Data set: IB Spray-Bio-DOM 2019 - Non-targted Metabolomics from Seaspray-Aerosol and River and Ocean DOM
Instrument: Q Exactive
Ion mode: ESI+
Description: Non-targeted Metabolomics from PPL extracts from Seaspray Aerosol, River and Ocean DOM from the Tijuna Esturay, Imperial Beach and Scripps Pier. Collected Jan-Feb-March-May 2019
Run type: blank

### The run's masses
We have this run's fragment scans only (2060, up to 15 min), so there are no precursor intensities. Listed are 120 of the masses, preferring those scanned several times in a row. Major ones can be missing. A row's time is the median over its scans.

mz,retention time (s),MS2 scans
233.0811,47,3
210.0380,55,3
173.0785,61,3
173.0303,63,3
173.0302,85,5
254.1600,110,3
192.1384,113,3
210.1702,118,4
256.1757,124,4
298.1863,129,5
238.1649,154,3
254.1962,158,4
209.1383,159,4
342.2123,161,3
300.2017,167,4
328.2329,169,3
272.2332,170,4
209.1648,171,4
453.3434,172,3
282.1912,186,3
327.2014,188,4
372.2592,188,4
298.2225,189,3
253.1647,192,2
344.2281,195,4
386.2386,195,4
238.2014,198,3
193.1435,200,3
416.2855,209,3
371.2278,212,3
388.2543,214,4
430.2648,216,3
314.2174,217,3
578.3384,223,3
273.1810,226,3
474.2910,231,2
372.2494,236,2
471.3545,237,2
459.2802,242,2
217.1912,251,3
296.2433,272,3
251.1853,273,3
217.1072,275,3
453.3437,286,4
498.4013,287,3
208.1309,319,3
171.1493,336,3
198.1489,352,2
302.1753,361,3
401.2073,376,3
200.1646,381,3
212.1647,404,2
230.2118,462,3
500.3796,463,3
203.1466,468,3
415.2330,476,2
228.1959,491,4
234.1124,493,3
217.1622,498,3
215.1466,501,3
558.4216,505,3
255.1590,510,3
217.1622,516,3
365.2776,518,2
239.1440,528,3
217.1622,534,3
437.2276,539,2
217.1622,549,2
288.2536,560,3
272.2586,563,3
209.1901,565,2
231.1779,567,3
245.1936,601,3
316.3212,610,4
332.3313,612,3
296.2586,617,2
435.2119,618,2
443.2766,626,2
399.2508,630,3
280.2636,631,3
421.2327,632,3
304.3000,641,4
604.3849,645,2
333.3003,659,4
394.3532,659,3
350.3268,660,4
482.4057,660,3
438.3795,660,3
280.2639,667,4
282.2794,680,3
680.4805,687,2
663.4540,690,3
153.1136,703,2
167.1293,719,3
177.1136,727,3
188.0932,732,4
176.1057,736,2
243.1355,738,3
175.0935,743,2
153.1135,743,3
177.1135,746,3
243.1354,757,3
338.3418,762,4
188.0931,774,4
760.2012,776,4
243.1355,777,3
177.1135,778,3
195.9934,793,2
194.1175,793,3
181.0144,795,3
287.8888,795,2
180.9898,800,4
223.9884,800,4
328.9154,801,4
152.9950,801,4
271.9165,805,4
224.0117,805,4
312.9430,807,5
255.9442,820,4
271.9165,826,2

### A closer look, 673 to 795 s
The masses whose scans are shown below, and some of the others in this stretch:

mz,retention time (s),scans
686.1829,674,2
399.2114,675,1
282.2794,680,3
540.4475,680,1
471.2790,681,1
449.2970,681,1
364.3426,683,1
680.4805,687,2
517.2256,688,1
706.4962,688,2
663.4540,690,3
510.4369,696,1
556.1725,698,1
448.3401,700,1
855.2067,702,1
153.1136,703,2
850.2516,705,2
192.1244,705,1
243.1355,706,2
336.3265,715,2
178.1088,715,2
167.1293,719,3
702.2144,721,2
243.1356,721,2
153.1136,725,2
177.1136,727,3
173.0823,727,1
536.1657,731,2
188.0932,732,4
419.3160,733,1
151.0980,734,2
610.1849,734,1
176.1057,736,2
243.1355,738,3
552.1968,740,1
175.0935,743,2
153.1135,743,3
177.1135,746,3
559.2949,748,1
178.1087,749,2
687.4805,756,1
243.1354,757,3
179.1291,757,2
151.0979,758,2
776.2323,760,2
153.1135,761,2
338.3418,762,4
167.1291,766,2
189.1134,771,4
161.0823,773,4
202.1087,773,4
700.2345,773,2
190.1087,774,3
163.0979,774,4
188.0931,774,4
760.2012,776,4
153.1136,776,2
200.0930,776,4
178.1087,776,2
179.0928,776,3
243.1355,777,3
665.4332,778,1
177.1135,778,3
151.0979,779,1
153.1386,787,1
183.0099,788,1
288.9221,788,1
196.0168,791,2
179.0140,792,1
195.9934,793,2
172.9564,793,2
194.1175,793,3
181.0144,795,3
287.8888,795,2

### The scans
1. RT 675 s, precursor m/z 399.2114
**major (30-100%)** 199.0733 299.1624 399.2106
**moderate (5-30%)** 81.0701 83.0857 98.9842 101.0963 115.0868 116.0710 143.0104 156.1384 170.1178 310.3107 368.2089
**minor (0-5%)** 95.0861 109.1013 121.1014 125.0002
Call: By mass alone: 170.1178 C9H16NO2+, 156.1384 C9H18NO+, 121.1014 C9H13+, 116.0710 C5H10NO2+, 115.0868 C5H11N2O+, 109.1013 C8H13+, 101.0963 C6H13O+, 95.0861 C7H11+, 83.0857 C6H11+, 81.0701 C6H9+. Formula: undetermined. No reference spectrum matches.

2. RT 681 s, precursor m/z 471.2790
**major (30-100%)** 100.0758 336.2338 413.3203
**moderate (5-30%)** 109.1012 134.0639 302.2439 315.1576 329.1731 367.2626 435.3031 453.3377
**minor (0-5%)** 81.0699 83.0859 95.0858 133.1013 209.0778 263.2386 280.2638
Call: Losses from the precursor: HCl to 435.3031. By mass alone: 109.1012 C8H13+, 100.0758 C5H10NO+. Formula: undetermined. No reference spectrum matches.

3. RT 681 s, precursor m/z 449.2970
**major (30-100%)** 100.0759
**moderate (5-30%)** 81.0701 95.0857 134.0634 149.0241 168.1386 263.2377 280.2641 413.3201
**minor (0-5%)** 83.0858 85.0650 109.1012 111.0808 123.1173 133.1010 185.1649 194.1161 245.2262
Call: Losses from the precursor: HCl to 413.3201. By mass alone: 168.1386 C10H18NO+, 100.0759 C5H10NO+, 95.0857 C7H11+, 81.0701 C6H9+. Formula: undetermined. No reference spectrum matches.

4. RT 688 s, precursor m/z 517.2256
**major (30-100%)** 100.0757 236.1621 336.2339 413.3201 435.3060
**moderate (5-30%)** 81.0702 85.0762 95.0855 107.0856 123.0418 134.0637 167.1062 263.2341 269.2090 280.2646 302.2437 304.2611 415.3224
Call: By mass alone: 107.0856 C8H11+, 100.0757 C5H10NO+, 95.0855 C7H11+, 85.0762 C4H9N2+, 81.0702 C6H9+. Formula: undetermined. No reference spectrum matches.

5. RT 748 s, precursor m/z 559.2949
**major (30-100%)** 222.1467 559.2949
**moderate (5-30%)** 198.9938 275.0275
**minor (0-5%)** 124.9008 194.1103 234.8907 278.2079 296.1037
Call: Ion formula probably C33H45NaO4P+. Another ion of the same compound would help confirm this.

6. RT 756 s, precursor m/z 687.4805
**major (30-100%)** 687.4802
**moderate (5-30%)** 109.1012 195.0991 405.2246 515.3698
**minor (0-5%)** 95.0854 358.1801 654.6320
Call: Ion formula probably C39H68NaO8+.
Assigned peaks: m/z 95.0854 C7H11+; m/z 109.1012 C8H13+; m/z 195.0991 C9H16NaO3+; m/z 405.2246 C21H34NaO6+; m/z 515.3698 C30H52NaO5+; m/z 687.4802 precursor

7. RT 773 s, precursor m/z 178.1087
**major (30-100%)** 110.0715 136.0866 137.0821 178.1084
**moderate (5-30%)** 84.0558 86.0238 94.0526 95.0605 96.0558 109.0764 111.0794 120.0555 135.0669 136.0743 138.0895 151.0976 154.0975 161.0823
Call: Ion formula C8H12N5+; adduct and structure open. Confidence 1.00.
Assigned peaks: m/z 84.0558 C3H6N3+ loss of C5H6N2; m/z 95.0605 C5H7N2+ loss of C3H5N3; m/z 96.0558 C4H6N3+ loss of C4H6N2; m/z 109.0764 C6H9N2+ loss of C2H3N3; m/z 110.0715 C5H8N3+ loss of C3H4N2; m/z 120.0555 C6H6N3+ loss of C2H6N2; m/z 135.0669 C6H7N4+ loss of C2H5N; m/z 136.0743 C6H8N4+•; m/z 136.0866 C7H10N3+ loss of CH2N2; m/z 137.0821 C6H9N4+ loss of C2H3N; m/z 151.0976 C7H11N4+ loss of HCN; m/z 161.0823 C8H9N4+ loss of NH3; m/z 178.1084 precursor

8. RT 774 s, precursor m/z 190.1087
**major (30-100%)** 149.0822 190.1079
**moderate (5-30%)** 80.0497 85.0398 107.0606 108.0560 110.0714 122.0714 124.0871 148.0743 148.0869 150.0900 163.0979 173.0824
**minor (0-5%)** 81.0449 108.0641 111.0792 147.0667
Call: Ion formula C9H12N5+; adduct and structure open. Confidence 0.99.
Assigned peaks: m/z 80.0497 C5H6N+; m/z 107.0606 C6H7N2+ loss of C3H5N3; m/z 108.0560 C5H6N3+ loss of C4H6N2; m/z 110.0714 C5H8N3+ loss of C4H4N2; m/z 122.0714 C6H8N3+ loss of C3H4N2; m/z 124.0871 C6H10N3+ loss of C3H2N2; m/z 147.0667 C7H7N4+ loss of C2H5N; m/z 148.0869 C8H10N3+ loss of CH2N2; m/z 149.0822 C7H9N4+ loss of C2H3N; m/z 163.0979 C8H11N4+ loss of HCN; m/z 173.0824 C9H9N4+ loss of NH3; m/z 190.1079 precursor

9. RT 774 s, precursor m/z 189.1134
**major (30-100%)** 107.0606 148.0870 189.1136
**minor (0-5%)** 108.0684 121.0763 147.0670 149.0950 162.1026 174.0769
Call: Ion formula C10H13N4+; adduct and structure open. Confidence 0.99.
Assigned peaks: m/z 107.0606 C6H7N2+ loss of C4H6N2; m/z 148.0870 C8H10N3+ loss of C2H3N; m/z 189.1136 precursor

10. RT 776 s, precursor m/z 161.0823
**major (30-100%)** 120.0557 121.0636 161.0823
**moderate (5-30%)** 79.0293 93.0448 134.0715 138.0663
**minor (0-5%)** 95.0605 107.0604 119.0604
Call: Ion formula C8H9N4+; adduct and structure open. Confidence 1.00.
Assigned peaks: m/z 79.0293 C4H3N2+ loss of C4H6N2; m/z 93.0448 C5H5N2+ loss of C3H4N2; m/z 120.0557 C6H6N3+ loss of C2H3N; m/z 121.0636 C6H7N3+•; m/z 134.0715 C7H8N3+ loss of HCN; m/z 161.0823 precursor

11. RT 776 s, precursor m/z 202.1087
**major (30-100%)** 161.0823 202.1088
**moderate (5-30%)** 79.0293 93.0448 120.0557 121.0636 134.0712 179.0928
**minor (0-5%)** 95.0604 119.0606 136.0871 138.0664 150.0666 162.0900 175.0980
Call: Ion formula C10H12N5+; adduct and structure open. Confidence 0.99.
Assigned peaks: m/z 79.0293 C4H3N2+; m/z 93.0448 C5H5N2+; m/z 120.0557 C6H6N3+ loss of C4H6N2; m/z 134.0712 C7H8N3+ loss of C3H4N2; m/z 161.0823 C8H9N4+ loss of C2H3N; m/z 175.0980 C9H11N4+ loss of HCN; m/z 202.1088 precursor

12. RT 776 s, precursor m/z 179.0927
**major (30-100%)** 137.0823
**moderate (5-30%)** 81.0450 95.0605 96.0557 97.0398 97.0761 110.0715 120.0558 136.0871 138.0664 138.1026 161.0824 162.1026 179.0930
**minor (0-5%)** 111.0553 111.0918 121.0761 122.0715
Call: Ion formula C8H11N4O+; adduct and structure open. Confidence 0.96.
Assigned peaks: m/z 81.0450 C4H5N2+ loss of C4H6N2O; m/z 95.0605 C5H7N2+ loss of C3H4N2O; m/z 96.0557 C4H6N3+ loss of C4H5NO; m/z 97.0398 C4H5N2O+ loss of C4H6N2; m/z 97.0761 C5H9N2+ loss of C3H2N2O; m/z 110.0715 C5H8N3+ loss of C3H3NO; m/z 120.0558 C6H6N3+ loss of C2H5NO; m/z 136.0871 C7H10N3+ loss of HNCO; m/z 137.0823 C6H9N4+ loss of C2H2O; m/z 138.0664 C6H8N3O+ loss of C2H3N; m/z 161.0824 C8H9N4+ loss of H2O; m/z 179.0930 precursor

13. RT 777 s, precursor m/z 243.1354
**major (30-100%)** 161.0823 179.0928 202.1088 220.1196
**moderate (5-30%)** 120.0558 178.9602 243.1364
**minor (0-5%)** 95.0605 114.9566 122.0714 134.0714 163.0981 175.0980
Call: Ion formula C12H15N6+; adduct and structure open. Another ion of the same compound would help confirm this. Confidence 0.97.
Assigned peaks: m/z 120.0558 C6H6N3+; m/z 161.0823 C8H9N4+ loss of C4H6N2; m/z 202.1088 C10H12N5+ loss of C2H3N; m/z 243.1364 precursor

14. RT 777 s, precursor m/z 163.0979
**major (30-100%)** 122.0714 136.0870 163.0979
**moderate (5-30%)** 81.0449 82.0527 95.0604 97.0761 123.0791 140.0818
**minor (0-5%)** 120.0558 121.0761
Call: Ion formula C8H11N4+; adduct and structure open. Confidence 1.00.
Assigned peaks: m/z 81.0449 C4H5N2+ loss of C4H6N2; m/z 95.0604 C5H7N2+ loss of C3H4N2; m/z 97.0761 C5H9N2+ loss of C3H2N2; m/z 122.0714 C6H8N3+ loss of C2H3N; m/z 123.0791 C6H9N3+•; m/z 136.0870 C7H10N3+ loss of HCN; m/z 163.0979 precursor

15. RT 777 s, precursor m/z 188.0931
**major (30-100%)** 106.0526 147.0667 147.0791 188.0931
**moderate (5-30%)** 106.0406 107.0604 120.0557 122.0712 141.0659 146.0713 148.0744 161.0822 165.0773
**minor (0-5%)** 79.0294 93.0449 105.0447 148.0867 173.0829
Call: Ion formula C9H10N5+; adduct and structure open. Confidence 0.98.
Assigned peaks: m/z 79.0294 C4H3N2+; m/z 93.0449 C5H5N2+ loss of C4H5N3; m/z 105.0447 C6H5N2+ loss of C3H5N3; m/z 106.0406 C5H4N3+ loss of C4H6N2; m/z 106.0526 C6H6N2+•; m/z 107.0604 C6H7N2+ loss of C3H3N3; m/z 120.0557 C6H6N3+ loss of C3H4N2; m/z 122.0712 C6H8N3+ loss of C3H2N2; m/z 146.0713 C8H8N3+ loss of CH2N2; m/z 147.0667 C7H7N4+ loss of C2H3N; m/z 147.0791 C8H9N3+•; m/z 148.0867 C8H10N3+ loss of CN2; m/z 161.0822 C8H9N4+ loss of HCN; m/z 188.0931 precursor

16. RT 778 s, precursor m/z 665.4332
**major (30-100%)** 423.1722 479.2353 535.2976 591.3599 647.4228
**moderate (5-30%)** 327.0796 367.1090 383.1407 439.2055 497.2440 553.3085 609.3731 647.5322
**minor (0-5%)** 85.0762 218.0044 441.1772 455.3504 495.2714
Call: Ion formula probably C30H66NO12S+. The selected precursor is its M+1 isotope peak.

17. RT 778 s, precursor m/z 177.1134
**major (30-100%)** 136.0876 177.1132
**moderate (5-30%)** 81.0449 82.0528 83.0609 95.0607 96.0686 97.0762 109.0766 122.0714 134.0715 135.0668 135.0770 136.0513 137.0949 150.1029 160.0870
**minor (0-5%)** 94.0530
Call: Ion formula C9H13N4+; adduct and structure open. Confidence 1.00.
Assigned peaks: m/z 81.0449 C4H5N2+ loss of C5H8N2; m/z 83.0609 C4H7N2+ loss of C5H6N2; m/z 95.0607 C5H7N2+ loss of C4H6N2; m/z 97.0762 C5H9N2+ loss of C4H4N2; m/z 109.0766 C6H9N2+ loss of C3H4N2; m/z 122.0714 C6H8N3+ loss of C3H5N; m/z 134.0715 C7H8N3+ loss of C2H5N; m/z 135.0668 C6H7N4+ loss of C3H6; m/z 136.0876 C7H10N3+ loss of C2H3N; m/z 137.0949 C7H11N3+•; m/z 150.1029 C8H12N3+ loss of HCN; m/z 160.0870 C9H10N3+ loss of NH3; m/z 177.1132 precursor

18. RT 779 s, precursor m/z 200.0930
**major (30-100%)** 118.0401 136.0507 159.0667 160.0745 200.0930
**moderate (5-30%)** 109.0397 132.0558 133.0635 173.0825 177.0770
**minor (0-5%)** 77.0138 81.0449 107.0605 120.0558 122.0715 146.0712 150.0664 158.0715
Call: Ion formula C10H10N5+; adduct and structure open. Confidence 0.93.
Assigned peaks: m/z 118.0401 C6H4N3+ loss of C4H6N2; m/z 122.0715 C6H8N3+ loss of C4H2N2; m/z 132.0558 C7H6N3+ loss of C3H4N2; m/z 133.0635 C7H7N3+•; m/z 159.0667 C8H7N4+ loss of C2H3N; m/z 160.0745 C8H8N4+•; m/z 173.0825 C9H9N4+ loss of HCN; m/z 200.0930 precursor

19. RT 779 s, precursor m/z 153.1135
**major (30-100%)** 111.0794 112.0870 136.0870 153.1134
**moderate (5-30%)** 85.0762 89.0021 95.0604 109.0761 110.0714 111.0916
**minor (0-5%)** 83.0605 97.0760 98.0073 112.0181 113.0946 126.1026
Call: Ion formula C7H13N4+; adduct and structure open. Confidence 1.00.
Assigned peaks: m/z 85.0762 C4H9N2+ loss of C3H4N2; m/z 95.0604 C5H7N2+ loss of C2H6N2; m/z 109.0761 C6H9N2+ loss of CH4N2; m/z 110.0714 C5H8N3+ loss of C2H5N; m/z 111.0916 C6H11N2+ loss of CH2N2; m/z 112.0870 C5H10N3+ loss of C2H3N; m/z 126.1026 C6H12N3+ loss of HCN; m/z 136.0870 C7H10N3+ loss of NH3; m/z 153.1134 precursor

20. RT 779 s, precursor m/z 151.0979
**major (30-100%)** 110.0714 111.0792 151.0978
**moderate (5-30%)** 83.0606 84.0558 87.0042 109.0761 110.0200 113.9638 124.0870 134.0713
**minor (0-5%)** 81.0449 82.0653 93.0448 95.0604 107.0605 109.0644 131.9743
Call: Ion formula C7H11N4+; adduct and structure open. Confidence 0.99.
Assigned peaks: m/z 81.0449 C4H5N2+ loss of C3H6N2; m/z 82.0653 C5H8N+ loss of C2H3N3; m/z 83.0606 C4H7N2+ loss of C3H4N2; m/z 84.0558 C3H6N3+ loss of C4H5N; m/z 93.0448 C5H5N2+ loss of C2H6N2; m/z 109.0761 C6H9N2+ loss of CH2N2; m/z 110.0714 C5H8N3+ loss of C2H3N; m/z 124.0870 C6H10N3+ loss of HCN; m/z 134.0713 C7H8N3+ loss of NH3; m/z 151.0978 precursor

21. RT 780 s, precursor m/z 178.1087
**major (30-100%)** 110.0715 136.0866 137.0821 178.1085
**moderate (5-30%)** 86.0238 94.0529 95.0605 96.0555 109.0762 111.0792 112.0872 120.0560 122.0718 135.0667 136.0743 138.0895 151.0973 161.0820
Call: Ion formula C8H12N5+; adduct and structure open. Confidence 1.00.
Assigned peaks: m/z 95.0605 C5H7N2+ loss of C3H5N3; m/z 96.0555 C4H6N3+ loss of C4H6N2; m/z 109.0762 C6H9N2+ loss of C2H3N3; m/z 110.0715 C5H8N3+ loss of C3H4N2; m/z 112.0872 C5H10N3+ loss of C3H2N2; m/z 120.0560 C6H6N3+ loss of C2H6N2; m/z 122.0718 C6H8N3+ loss of C2H4N2; m/z 135.0667 C6H7N4+ loss of C2H5N; m/z 136.0743 C6H8N4+•; m/z 136.0866 C7H10N3+ loss of CH2N2; m/z 137.0821 C6H9N4+ loss of C2H3N; m/z 151.0973 C7H11N4+ loss of HCN; m/z 161.0820 C8H9N4+ loss of NH3; m/z 178.1085 precursor

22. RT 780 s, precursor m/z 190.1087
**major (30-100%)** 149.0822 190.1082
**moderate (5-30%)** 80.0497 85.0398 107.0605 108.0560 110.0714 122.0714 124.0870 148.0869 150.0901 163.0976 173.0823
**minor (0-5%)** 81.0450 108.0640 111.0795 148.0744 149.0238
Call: Ion formula C9H12N5+; adduct and structure open. Confidence 0.99.
Assigned peaks: m/z 80.0497 C5H6N+; m/z 81.0450 C4H5N2+; m/z 107.0605 C6H7N2+ loss of C3H5N3; m/z 108.0560 C5H6N3+ loss of C4H6N2; m/z 110.0714 C5H8N3+ loss of C4H4N2; m/z 122.0714 C6H8N3+ loss of C3H4N2; m/z 124.0870 C6H10N3+ loss of C3H2N2; m/z 148.0869 C8H10N3+ loss of CH2N2; m/z 149.0822 C7H9N4+ loss of C2H3N; m/z 163.0976 C8H11N4+ loss of HCN; m/z 173.0823 C9H9N4+ loss of NH3; m/z 190.1082 precursor

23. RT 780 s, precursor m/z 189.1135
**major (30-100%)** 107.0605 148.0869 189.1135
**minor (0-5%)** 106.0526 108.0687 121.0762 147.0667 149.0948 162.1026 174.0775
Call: Ion formula C10H13N4+; adduct and structure open. Confidence 0.99.
Assigned peaks: m/z 107.0605 C6H7N2+ loss of C4H6N2; m/z 148.0869 C8H10N3+ loss of C2H3N; m/z 189.1135 precursor

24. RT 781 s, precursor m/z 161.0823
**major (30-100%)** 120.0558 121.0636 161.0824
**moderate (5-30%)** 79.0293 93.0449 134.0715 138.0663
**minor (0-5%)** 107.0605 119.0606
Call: Ion formula C8H9N4+; adduct and structure open. Confidence 1.00.
Assigned peaks: m/z 79.0293 C4H3N2+ loss of C4H6N2; m/z 93.0449 C5H5N2+ loss of C3H4N2; m/z 120.0558 C6H6N3+ loss of C2H3N; m/z 121.0636 C6H7N3+•; m/z 134.0715 C7H8N3+ loss of HCN; m/z 161.0824 precursor

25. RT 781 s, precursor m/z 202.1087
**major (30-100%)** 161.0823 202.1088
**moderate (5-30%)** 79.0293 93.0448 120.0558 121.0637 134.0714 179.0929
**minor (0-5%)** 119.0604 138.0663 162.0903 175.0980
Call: Ion formula C10H12N5+; adduct and structure open. Confidence 0.99.
Assigned peaks: m/z 79.0293 C4H3N2+; m/z 93.0448 C5H5N2+; m/z 120.0558 C6H6N3+ loss of C4H6N2; m/z 134.0714 C7H8N3+ loss of C3H4N2; m/z 161.0823 C8H9N4+ loss of C2H3N; m/z 175.0980 C9H11N4+ loss of HCN; m/z 202.1088 precursor

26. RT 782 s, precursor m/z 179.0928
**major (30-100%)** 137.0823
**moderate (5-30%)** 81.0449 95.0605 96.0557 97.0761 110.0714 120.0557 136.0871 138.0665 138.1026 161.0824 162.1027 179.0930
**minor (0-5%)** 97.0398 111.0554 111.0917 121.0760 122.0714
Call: Ion formula C8H11N4O+; adduct and structure open. Confidence 0.96.
Assigned peaks: m/z 81.0449 C4H5N2+ loss of C4H6N2O; m/z 95.0605 C5H7N2+ loss of C3H4N2O; m/z 96.0557 C4H6N3+ loss of C4H5NO; m/z 97.0398 C4H5N2O+ loss of C4H6N2; m/z 97.0761 C5H9N2+ loss of C3H2N2O; m/z 110.0714 C5H8N3+ loss of C3H3NO; m/z 111.0917 C6H11N2+ loss of C2N2O; m/z 120.0557 C6H6N3+ loss of C2H5NO; m/z 136.0871 C7H10N3+ loss of HNCO; m/z 137.0823 C6H9N4+ loss of C2H2O; m/z 138.0665 C6H8N3O+ loss of C2H3N; m/z 161.0824 C8H9N4+ loss of H2O; m/z 179.0930 precursor

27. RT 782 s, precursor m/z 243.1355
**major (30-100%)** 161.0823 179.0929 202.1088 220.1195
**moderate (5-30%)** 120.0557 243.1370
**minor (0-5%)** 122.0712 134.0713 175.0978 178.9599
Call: Ion formula C12H15N6+; adduct and structure open. Another ion of the same compound would help confirm this. Confidence 0.97.
Assigned peaks: m/z 120.0557 C6H6N3+; m/z 161.0823 C8H9N4+ loss of C4H6N2; m/z 202.1088 C10H12N5+ loss of C2H3N; m/z 243.1370 precursor

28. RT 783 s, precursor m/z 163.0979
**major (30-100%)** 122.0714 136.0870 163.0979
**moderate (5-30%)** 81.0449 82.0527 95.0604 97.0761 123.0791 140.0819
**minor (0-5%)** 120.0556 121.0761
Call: Ion formula C8H11N4+; adduct and structure open. Confidence 1.00.
Assigned peaks: m/z 81.0449 C4H5N2+ loss of C4H6N2; m/z 95.0604 C5H7N2+ loss of C3H4N2; m/z 97.0761 C5H9N2+ loss of C3H2N2; m/z 121.0761 C7H9N2+ loss of CH2N2; m/z 122.0714 C6H8N3+ loss of C2H3N; m/z 123.0791 C6H9N3+•; m/z 136.0870 C7H10N3+ loss of HCN; m/z 163.0979 precursor

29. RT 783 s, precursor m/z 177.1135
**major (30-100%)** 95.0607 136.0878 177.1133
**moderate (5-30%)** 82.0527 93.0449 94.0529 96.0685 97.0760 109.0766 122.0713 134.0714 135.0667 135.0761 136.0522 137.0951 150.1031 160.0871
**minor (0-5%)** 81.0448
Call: Ion formula C9H13N4+; adduct and structure open. Confidence 1.00.
Assigned peaks: m/z 81.0448 C4H5N2+ loss of C5H8N2; m/z 93.0449 C5H5N2+ loss of C4H8N2; m/z 95.0607 C5H7N2+ loss of C4H6N2; m/z 97.0760 C5H9N2+ loss of C4H4N2; m/z 109.0766 C6H9N2+ loss of C3H4N2; m/z 122.0713 C6H8N3+ loss of C3H5N; m/z 134.0714 C7H8N3+ loss of C2H5N; m/z 135.0667 C6H7N4+ loss of C3H6; m/z 136.0878 C7H10N3+ loss of C2H3N; m/z 137.0951 C7H11N3+•; m/z 150.1031 C8H12N3+ loss of HCN; m/z 160.0871 C9H10N3+ loss of NH3; m/z 177.1133 precursor

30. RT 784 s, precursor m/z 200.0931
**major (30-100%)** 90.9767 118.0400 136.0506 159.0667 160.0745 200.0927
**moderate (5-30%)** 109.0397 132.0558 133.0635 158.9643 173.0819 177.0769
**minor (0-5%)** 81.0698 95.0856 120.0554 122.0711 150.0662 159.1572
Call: Ion formula C10H10N5+; adduct and structure open. Confidence 0.93.
Assigned peaks: m/z 118.0400 C6H4N3+ loss of C4H6N2; m/z 122.0711 C6H8N3+ loss of C4H2N2; m/z 132.0558 C7H6N3+ loss of C3H4N2; m/z 133.0635 C7H7N3+•; m/z 159.0667 C8H7N4+ loss of C2H3N; m/z 160.0745 C8H8N4+•; m/z 173.0819 C9H9N4+ loss of HCN; m/z 200.0927 precursor

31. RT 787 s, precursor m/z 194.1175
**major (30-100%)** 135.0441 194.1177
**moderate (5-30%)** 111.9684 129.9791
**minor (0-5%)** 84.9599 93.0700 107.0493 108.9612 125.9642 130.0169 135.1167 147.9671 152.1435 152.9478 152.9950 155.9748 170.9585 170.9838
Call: Ion formula C11H16NO2+; adduct and structure open. Confidence 1.00.
Assigned peaks: m/z 107.0493 C7H7O+ loss of C4H9NO; m/z 135.0441 C8H7O2+ loss of C3H9N; m/z 135.1167 C10H15+ loss of CHNO2; m/z 194.1177 precursor
Ranked candidates for C11H16NO2 [M]+: (4-carboxyphenyl)methyl-trimethylazanium, C[N+](C)(C)Cc1ccc(C(=O)O)cc1 (20%); other (80%)

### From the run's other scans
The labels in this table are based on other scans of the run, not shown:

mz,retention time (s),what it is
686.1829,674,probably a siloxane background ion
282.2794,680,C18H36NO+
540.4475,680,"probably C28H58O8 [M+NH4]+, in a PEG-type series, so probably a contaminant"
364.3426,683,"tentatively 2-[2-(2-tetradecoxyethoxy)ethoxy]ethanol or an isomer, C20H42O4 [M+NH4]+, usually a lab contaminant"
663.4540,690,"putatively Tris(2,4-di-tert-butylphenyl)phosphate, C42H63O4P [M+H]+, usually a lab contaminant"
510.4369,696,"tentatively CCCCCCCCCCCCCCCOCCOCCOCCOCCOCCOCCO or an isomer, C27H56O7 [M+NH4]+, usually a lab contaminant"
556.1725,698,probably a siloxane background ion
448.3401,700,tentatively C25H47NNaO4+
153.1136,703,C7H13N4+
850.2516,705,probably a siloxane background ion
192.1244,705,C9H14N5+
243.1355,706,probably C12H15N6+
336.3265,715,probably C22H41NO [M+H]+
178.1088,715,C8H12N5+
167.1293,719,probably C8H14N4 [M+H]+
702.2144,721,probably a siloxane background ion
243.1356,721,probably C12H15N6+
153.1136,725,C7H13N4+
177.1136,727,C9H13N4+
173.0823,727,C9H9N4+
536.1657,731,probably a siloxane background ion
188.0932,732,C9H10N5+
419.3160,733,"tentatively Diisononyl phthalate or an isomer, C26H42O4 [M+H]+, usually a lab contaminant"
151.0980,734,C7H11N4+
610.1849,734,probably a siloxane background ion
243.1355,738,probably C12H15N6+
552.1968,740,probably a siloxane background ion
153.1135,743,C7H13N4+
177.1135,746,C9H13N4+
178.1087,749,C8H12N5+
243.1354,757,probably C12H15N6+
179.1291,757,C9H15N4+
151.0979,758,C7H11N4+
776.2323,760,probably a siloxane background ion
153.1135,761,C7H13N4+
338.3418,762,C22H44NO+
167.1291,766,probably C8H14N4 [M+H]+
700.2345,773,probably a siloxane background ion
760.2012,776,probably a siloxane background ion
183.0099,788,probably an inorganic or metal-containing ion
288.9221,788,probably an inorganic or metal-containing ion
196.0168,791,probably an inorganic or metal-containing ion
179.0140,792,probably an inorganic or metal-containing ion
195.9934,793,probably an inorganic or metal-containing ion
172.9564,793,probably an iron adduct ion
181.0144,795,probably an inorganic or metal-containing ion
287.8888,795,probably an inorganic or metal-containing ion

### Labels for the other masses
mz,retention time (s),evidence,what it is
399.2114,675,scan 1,unlabelled
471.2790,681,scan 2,unlabelled
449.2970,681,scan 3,unlabelled
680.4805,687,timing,"probably [M+NH4]+ of the molecule that gives 663.4540 (putatively Tris(2,4-di-tert-butylphenyl)phosphate), usually a lab contaminant"
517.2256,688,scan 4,unlabelled
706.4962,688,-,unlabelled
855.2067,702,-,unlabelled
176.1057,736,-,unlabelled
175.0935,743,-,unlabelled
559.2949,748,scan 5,tentatively C33H45NaO4P+
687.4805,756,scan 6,tentatively C39H68NaO8+
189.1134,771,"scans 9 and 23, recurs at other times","C10H13N4+ (perhaps background, or a peak's tail)"
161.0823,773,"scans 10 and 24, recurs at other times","C8H9N4+ (perhaps background, or a peak's tail)"
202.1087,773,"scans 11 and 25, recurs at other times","C10H12N5+ (perhaps background, or a peak's tail)"
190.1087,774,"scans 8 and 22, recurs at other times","C9H12N5+ (perhaps background, or a peak's tail)"
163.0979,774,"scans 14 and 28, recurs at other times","C8H11N4+ (perhaps background, or a peak's tail)"
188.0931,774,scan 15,C9H10N5+
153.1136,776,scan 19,C7H13N4+
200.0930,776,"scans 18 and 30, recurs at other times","C10H10N5+ (perhaps background, or a peak's tail)"
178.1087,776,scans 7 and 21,C8H12N5+
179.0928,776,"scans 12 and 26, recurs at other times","C8H11N4O+ (perhaps background, or a peak's tail)"
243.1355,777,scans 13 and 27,probably C12H15N6+
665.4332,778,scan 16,perhaps an isotope peak of C30H66NO12S+
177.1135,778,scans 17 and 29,C9H13N4+
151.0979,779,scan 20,C7H11N4+
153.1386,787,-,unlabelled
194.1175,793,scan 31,C11H16NO2+

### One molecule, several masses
- At 690 s, 2 masses probably come from one molecule, putatively Tris(2,4-di-tert-butylphenyl)phosphate (C42H63O4P), usually a lab contaminant: 663.4540 [M+H]+ and 680.4805 [M+NH4]+.